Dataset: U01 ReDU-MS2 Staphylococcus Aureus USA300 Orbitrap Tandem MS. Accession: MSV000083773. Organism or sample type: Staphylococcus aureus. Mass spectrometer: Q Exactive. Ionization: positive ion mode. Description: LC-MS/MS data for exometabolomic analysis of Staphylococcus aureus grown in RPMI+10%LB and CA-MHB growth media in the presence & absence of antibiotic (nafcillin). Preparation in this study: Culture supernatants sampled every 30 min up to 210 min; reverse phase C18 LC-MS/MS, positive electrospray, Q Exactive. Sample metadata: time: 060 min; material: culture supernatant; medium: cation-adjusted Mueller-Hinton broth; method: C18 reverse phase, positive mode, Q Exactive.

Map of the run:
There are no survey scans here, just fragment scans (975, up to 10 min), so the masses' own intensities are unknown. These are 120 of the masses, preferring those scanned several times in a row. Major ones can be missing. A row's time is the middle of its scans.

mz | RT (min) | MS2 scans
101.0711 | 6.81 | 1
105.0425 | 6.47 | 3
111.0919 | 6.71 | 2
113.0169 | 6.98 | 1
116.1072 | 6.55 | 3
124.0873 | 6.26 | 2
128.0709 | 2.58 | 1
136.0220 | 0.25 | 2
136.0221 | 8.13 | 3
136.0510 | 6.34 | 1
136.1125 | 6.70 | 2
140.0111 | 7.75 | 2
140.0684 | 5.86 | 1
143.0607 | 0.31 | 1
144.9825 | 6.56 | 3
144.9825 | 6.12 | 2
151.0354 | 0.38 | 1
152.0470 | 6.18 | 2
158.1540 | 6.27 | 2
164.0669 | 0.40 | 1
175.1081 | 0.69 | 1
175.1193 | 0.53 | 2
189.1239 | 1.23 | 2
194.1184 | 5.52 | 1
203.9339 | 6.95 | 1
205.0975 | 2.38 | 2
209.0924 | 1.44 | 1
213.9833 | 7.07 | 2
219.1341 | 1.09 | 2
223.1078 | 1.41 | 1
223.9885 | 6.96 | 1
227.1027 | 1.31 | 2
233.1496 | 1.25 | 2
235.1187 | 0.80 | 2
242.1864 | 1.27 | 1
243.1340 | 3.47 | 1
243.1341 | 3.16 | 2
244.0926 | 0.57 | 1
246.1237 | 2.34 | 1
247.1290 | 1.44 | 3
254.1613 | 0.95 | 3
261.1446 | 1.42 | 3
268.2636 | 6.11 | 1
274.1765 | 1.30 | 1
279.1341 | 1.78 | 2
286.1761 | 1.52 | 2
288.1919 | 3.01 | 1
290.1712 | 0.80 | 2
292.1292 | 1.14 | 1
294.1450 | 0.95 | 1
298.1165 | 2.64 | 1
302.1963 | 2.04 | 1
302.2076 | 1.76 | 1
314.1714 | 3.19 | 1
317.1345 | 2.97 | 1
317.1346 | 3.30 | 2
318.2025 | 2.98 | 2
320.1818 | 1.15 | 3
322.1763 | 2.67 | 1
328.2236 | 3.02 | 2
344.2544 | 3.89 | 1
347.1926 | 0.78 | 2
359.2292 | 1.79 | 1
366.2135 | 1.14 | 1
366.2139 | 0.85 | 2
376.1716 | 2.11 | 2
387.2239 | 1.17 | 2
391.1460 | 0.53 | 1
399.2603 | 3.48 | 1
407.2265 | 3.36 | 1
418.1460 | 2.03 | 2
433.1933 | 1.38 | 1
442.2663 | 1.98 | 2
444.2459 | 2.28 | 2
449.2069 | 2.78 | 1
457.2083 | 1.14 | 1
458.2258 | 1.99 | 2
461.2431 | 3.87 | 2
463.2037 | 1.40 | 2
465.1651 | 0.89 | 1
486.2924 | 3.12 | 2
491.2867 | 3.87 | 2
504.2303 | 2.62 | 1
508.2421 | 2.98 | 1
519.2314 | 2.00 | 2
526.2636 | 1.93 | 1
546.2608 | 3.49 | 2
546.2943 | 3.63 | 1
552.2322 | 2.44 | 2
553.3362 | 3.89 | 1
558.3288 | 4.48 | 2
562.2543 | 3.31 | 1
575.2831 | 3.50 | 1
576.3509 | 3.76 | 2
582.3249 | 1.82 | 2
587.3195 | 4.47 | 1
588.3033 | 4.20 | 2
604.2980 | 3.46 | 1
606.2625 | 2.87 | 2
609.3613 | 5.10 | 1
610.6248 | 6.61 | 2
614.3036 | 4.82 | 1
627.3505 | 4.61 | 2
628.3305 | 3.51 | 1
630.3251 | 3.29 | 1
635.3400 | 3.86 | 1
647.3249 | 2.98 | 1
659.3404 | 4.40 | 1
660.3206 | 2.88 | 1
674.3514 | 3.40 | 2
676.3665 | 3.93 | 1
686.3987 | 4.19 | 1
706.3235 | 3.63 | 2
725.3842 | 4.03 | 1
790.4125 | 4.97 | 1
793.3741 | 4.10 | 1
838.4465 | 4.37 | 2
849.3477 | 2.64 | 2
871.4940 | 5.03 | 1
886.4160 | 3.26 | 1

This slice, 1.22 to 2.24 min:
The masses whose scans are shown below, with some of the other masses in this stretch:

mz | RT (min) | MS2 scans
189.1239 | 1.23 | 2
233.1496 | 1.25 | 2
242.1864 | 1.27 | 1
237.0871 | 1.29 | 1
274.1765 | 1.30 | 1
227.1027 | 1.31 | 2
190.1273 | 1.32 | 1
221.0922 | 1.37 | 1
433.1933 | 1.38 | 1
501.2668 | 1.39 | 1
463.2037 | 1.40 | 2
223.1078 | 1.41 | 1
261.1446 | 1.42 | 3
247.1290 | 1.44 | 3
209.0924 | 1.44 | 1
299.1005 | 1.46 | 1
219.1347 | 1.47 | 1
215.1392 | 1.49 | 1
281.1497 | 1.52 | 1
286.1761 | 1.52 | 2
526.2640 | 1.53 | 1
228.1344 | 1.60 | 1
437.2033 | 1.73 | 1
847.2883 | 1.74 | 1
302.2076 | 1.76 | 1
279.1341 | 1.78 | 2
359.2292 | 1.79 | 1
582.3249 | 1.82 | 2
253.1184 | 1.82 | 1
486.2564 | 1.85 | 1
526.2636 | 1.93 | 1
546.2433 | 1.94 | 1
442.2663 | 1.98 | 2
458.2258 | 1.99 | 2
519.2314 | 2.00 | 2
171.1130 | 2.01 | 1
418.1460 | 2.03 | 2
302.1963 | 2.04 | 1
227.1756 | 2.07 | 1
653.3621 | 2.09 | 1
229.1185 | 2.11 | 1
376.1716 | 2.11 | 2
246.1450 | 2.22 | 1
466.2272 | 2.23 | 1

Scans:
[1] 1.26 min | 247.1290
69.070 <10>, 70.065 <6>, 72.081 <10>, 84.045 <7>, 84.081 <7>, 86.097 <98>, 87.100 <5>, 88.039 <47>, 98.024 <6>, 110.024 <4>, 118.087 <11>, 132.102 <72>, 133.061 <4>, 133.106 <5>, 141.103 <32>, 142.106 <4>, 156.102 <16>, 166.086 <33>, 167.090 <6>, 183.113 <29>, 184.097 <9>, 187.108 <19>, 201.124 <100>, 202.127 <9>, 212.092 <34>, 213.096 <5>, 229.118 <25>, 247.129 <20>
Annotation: C10H18N2O5, seen as [M+H]+. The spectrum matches aspartylleucine, CC(C)CC(NC(=O)C(N)CC(=O)O)C(=O)O (MSI level 2). No standard was run, so an isomer is possible. Class: Organic acids and derivatives / Carboxylic acids and derivatives.

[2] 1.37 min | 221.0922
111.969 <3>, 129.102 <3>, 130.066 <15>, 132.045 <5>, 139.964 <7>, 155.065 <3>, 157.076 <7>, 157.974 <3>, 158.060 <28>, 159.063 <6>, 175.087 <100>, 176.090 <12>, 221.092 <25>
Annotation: C11H13N2O3+; most likely C11H12N2O3 as [M+H]+. No structure assigned. (p = 0.94).
Ranked candidates for C11H12N2O3 [M+H]+:
- Oxindolylalanine, NC(CC1C(=O)Nc2ccccc21)C(=O)O 0.37
- O=C(O)C1CC2c3ccccc3NOC2N1 0.04
- 2-(3-amino-2-oxo-3,4-dihydro-1H-quinolin-4-yl)acetic acid, NC1C(=O)Nc2ccccc2C1CC(=O)O 0.04
- O=C(O)C1CC2(O)c3ccccc3NC2N1 0.03
- something else 0.52

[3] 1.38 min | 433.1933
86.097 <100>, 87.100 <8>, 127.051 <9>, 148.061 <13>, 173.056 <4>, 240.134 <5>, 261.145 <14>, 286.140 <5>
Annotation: C17H29N4O9+; most likely C17H28N4O9 as [M+H]+. No structure assigned. (p = 1.00). Class: Polypeptides.
Ranked candidates for C17H28N4O9 [M+H]+:
- CC(C)CC(NC(=O)C(CC(=O)O)NC(=O)CN)C(=O)NC(CCC(=O)O)C(=O)O (in silico) 0.19
- something else 0.81

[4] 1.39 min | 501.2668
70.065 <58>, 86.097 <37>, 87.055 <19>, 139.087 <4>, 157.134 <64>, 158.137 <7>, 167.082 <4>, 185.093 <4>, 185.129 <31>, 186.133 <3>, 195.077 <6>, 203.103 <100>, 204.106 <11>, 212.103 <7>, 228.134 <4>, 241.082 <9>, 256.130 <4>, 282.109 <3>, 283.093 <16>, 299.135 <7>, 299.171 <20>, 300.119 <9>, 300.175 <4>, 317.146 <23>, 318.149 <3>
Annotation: C21H37N6O8+; most likely C21H36N6O8 as [M+H]+. No structure assigned. (p = 0.99). Class: Polypeptides.
Ranked candidates for C21H36N6O8 [M+H]+:
- CC(C)CC(NC(=O)C(C)N)C(=O)NC(CC(N)=O)C(=O)N1CCCC1C(=O)NC(CO)C(=O)O (in silico) 0.16
- CC(C)CC(NC(=O)C(C)N)C(=O)NC(CC(N)=O)C(=O)NC(CO)C(=O)N1CCCC1C(=O)O 0.03
- something else 0.81

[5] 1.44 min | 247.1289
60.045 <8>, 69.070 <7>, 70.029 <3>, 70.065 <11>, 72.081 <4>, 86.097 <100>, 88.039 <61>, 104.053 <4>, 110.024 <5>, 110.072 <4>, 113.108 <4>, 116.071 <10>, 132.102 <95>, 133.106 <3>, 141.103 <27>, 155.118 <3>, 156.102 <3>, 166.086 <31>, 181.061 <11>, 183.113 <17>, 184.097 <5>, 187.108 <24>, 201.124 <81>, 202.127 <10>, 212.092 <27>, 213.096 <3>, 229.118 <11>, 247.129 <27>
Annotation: [M+H]+, C10H18N2O5, CC(C)CC(NC(=O)C(N)CC(=O)O)C(=O)O, aspartylleucine [level 2] No standard was run, so an isomer is possible. Compound class: Organic acids and derivatives > Carboxylic acids and derivatives.

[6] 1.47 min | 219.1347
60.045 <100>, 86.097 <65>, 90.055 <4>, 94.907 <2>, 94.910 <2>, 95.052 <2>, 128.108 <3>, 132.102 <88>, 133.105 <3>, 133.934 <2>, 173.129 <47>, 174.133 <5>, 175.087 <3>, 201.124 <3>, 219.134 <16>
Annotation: C9H18N2O4, seen as [M+H]+. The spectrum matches Serylleucine, CC(C)CC(NC(=O)C(N)CO)C(=O)O (MSI level 2). Regioisomers cannot be ruled out by MS2. Belongs to Organic acids and derivatives > Carboxylic acids and derivatives.

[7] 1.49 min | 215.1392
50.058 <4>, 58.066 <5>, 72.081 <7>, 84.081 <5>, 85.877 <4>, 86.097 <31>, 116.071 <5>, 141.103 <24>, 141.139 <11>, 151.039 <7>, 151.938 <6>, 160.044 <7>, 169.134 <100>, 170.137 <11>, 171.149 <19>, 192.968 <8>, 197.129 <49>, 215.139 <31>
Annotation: The ion is C10H19N2O3+. May be an in-source fragment. (p = 1.00)

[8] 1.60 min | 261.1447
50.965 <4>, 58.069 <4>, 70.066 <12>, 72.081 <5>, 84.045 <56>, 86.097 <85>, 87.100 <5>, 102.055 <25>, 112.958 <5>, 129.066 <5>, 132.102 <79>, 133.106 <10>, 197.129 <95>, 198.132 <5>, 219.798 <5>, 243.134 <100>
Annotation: C11H21N2O5+; most likely C11H20N2O5 as [M+H]+. No structure assigned. (p = 0.97). Class: Carboxylic acids and derivatives.
Ranked candidates for C11H20N2O5 [M+H]+:
- glutamylisoleucine, CCC(C)C(NC(=O)C(N)CCC(=O)O)C(=O)O 0.43
- Glu-Leu, CC(C)CC(NC(=O)C(N)CCC(=O)O)C(=O)O 0.03
- gamma-Glu-Ile, CCC(C)C(NC(=O)CCC(N)C(=O)O)C(=O)O 0.03
- something else 0.51

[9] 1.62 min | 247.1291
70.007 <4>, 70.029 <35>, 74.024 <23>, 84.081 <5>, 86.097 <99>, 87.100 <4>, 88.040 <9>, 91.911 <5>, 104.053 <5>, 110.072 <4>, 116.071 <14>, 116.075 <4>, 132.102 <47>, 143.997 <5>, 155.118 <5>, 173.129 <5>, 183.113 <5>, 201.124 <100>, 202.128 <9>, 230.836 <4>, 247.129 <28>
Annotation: C10H19N2O5+; most likely C10H18N2O5 as [M+H]+. No structure assigned. (p = 0.98).
Ranked candidates for C10H18N2O5 [M+H]+:
- beta-Aspartylleucine, CC(C)CC(NC(=O)CC(N)C(=O)O)C(=O)O 0.43
- Asp-Ile, CCC(C)C(NC(=O)C(N)CC(=O)O)C(=O)O 0.03
- something else 0.54

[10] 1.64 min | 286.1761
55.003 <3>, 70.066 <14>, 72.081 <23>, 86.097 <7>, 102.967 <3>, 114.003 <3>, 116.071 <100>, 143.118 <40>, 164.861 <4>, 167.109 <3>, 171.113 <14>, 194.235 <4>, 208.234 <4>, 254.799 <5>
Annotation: C13H24N3O4+; most likely C13H23N3O4 as [M+H]+. No structure assigned. (p = 0.99). Class: Carboxylic acids and derivatives.
Ranked candidates for C13H23N3O4 [M+H]+:
- Ala-Val-Pro, CC(N)C(=O)NC(C(=O)N1CCCC1C(=O)O)C(C)C 0.51
- Val-Ala-Pro, CC(NC(=O)C(N)C(C)C)C(=O)N1CCCC1C(=O)O 0.04
- CC(C)CC(N)C(=O)NCC(=O)N1CCCC1C(=O)O 0.04
- something else 0.41

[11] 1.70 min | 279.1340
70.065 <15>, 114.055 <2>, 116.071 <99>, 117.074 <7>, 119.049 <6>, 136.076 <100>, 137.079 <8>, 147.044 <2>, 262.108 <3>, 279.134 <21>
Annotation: Level 2: tyrosyl-proline | C14H18N2O4 | [M+H]+ | NC(Cc1ccc(O)cc1)C(=O)N1CCCC1C(=O)O. Belongs to Carboxylic acids and derivatives.

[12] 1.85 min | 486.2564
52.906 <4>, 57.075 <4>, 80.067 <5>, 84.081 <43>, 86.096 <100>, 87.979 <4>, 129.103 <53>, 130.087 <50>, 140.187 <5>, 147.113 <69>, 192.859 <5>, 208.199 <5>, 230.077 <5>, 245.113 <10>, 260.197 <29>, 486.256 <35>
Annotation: The ion is C21H36N5O8+. (p = 0.92). Class: Polypeptides.
Ranked candidates for C21H35N5O8 [M+H]+:
- CC(C)CC(NC(=O)C(CC(=O)O)NC(=O)C1CCC(=O)N1)C(=O)NC(CCCCN)C(=O)O (in silico) 0.12
- CCC(C)C(NC(=O)C(CC(=O)O)NC(=O)C1CCC(=O)N1)C(=O)NC(CCCCN)C(=O)O (in silico) 0.03
- something else 0.85

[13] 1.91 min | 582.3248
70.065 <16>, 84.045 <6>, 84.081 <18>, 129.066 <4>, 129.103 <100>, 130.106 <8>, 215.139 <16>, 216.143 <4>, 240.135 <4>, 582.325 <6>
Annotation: The ion is C26H44N7O8+. (p = 0.93) Class: Polypeptides.

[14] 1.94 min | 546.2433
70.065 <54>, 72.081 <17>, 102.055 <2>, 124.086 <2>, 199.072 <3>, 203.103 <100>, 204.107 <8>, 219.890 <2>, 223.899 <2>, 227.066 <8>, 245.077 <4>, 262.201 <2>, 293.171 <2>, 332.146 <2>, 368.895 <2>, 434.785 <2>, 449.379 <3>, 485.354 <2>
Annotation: The ion is C22H36N5O11+. (p = 1.00) Class: Polypeptides.

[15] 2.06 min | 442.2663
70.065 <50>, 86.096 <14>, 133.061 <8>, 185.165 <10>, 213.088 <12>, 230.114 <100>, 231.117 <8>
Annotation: C20H36N5O6+; most likely C20H35N5O6 as [M+H]+. No structure assigned. (p = 0.99).
Ranked candidates for C20H35N5O6 [M+H]+:
- CC(C)CC(N)C(=O)NC(C(=O)N1CCCC1C(=O)NC(CC(N)=O)C(=O)O)C(C)C (in silico) 0.07
- CCC(C)C(N)C(=O)NC(C(=O)N1CCCC1C(=O)NC(CC(N)=O)C(=O)O)C(C)C (in silico) 0.04
- something else 0.89

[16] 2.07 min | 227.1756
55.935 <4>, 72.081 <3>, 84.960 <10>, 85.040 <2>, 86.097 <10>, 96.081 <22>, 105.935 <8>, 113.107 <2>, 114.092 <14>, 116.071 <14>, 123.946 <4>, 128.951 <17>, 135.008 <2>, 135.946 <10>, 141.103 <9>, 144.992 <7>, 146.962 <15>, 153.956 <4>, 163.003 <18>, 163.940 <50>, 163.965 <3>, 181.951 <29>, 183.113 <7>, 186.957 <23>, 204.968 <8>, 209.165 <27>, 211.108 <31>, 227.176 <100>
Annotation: Ion formula probably C12H23N2O2+. Some main peaks are unassigned, so the spectrum may be mixed.

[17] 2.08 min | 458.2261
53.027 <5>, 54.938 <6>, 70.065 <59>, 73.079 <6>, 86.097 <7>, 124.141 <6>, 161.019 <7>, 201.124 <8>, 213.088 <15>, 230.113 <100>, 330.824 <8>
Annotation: C19H32N5O8+; most likely C19H31N5O8 as [M+H]+. No structure assigned. (p = 0.95). Class: Polypeptides.
Ranked candidates for C19H31N5O8 [M+H]+:
- CCC(C)C(NC(=O)C(N)CC(=O)O)C(=O)N1CCCC1C(=O)NC(CC(N)=O)C(=O)O (in silico) 0.14
- something else 0.86

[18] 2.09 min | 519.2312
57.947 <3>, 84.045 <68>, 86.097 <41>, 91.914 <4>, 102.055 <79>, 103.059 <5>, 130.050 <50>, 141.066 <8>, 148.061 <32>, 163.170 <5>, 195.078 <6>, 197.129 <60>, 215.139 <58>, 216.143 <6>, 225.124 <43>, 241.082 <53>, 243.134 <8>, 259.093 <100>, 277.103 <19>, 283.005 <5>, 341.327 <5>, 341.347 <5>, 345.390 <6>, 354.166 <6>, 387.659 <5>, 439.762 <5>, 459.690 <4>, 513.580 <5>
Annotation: C21H35N4O11+; most likely C21H34N4O11 as [M+H]+. No structure assigned. (p = 0.98). Class: Polypeptides.
Ranked candidates for C21H34N4O11 [M+H]+:
- CC(C)CC(NC(=O)C(N)CCC(=O)O)C(=O)NC(CCC(=O)O)C(=O)NC(CCC(=O)O)C(=O)O (in silico) 0.15
- something else 0.85

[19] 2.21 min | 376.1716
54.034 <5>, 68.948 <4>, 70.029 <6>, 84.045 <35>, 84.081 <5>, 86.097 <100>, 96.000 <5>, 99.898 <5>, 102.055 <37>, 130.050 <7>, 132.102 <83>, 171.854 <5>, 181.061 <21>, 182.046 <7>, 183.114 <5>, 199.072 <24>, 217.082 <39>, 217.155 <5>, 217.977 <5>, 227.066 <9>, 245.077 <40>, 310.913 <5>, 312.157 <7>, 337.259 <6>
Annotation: C15H26N3O8+; most likely C15H25N3O8 as [M+H]+. No structure assigned. (p = 0.96). Class: Polypeptides.
Ranked candidates for C15H25N3O8 [M+H]+:
- Asp-Glu-Leu, CC(C)CC(NC(=O)C(CCC(=O)O)NC(=O)C(N)CC(=O)O)C(=O)O 0.10
- Asp-Glu-Ile, CCC(C)C(NC(=O)C(CCC(=O)O)NC(=O)C(N)CC(=O)O)C(=O)O 0.07
- Glu-Asp-Ile, CCC(C)C(NC(=O)C(CC(=O)O)NC(=O)C(N)CCC(=O)O)C(=O)O 0.04
- something else 0.79

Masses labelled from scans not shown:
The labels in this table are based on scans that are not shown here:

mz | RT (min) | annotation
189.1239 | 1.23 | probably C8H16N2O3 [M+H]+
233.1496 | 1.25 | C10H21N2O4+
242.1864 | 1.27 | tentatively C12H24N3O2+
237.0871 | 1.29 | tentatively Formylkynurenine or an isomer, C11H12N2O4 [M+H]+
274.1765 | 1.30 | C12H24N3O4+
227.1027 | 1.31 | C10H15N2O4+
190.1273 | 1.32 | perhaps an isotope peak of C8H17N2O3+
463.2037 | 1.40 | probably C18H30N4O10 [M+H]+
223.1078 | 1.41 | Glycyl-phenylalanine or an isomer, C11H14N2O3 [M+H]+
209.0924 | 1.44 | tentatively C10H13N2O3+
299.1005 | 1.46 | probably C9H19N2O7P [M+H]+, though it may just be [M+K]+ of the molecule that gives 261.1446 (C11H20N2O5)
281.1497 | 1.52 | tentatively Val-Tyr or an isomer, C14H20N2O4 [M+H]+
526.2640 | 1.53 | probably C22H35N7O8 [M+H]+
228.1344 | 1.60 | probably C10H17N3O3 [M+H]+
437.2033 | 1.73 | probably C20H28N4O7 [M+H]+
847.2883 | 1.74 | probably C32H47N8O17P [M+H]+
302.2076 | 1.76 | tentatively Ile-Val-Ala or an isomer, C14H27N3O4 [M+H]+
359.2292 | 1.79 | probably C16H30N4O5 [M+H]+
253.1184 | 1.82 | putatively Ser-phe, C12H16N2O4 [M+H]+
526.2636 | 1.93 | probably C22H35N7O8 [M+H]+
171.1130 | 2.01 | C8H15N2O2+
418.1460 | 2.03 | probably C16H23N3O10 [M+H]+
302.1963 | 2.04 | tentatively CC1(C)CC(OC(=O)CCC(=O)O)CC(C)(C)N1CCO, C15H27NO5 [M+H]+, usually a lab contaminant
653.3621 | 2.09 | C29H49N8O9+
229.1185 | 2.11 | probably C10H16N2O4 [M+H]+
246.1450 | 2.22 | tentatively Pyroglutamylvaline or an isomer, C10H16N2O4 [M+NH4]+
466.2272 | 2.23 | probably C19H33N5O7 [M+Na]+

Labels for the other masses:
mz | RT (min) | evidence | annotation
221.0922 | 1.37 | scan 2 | probably C11H12N2O3 [M+H]+
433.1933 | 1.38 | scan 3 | probably C17H28N4O9 [M+H]+
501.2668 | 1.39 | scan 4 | probably C21H36N6O8 [M+H]+
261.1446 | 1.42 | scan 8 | probably C11H20N2O5 [M+H]+
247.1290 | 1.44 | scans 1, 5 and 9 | putatively aspartylleucine or an isomer, C10H18N2O5 [M+H]+
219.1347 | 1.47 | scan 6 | putatively Serylleucine or an isomer, C9H18N2O4 [M+H]+
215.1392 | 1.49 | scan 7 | C10H19N2O3+
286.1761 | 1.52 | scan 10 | probably C13H23N3O4 [M+H]+
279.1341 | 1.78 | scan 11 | putatively tyrosyl-proline, C14H18N2O4 [M+H]+
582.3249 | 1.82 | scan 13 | C26H44N7O8+
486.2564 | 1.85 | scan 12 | C21H36N5O8+
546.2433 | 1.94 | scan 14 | C22H36N5O11+
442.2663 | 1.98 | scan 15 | probably C20H35N5O6 [M+H]+
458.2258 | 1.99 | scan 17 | probably C19H31N5O8 [M+H]+
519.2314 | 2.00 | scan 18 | probably C21H34N4O11 [M+H]+
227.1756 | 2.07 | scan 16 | tentatively C12H23N2O2+ (the spectrum may be mixed)
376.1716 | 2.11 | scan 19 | probably C15H25N3O8 [M+H]+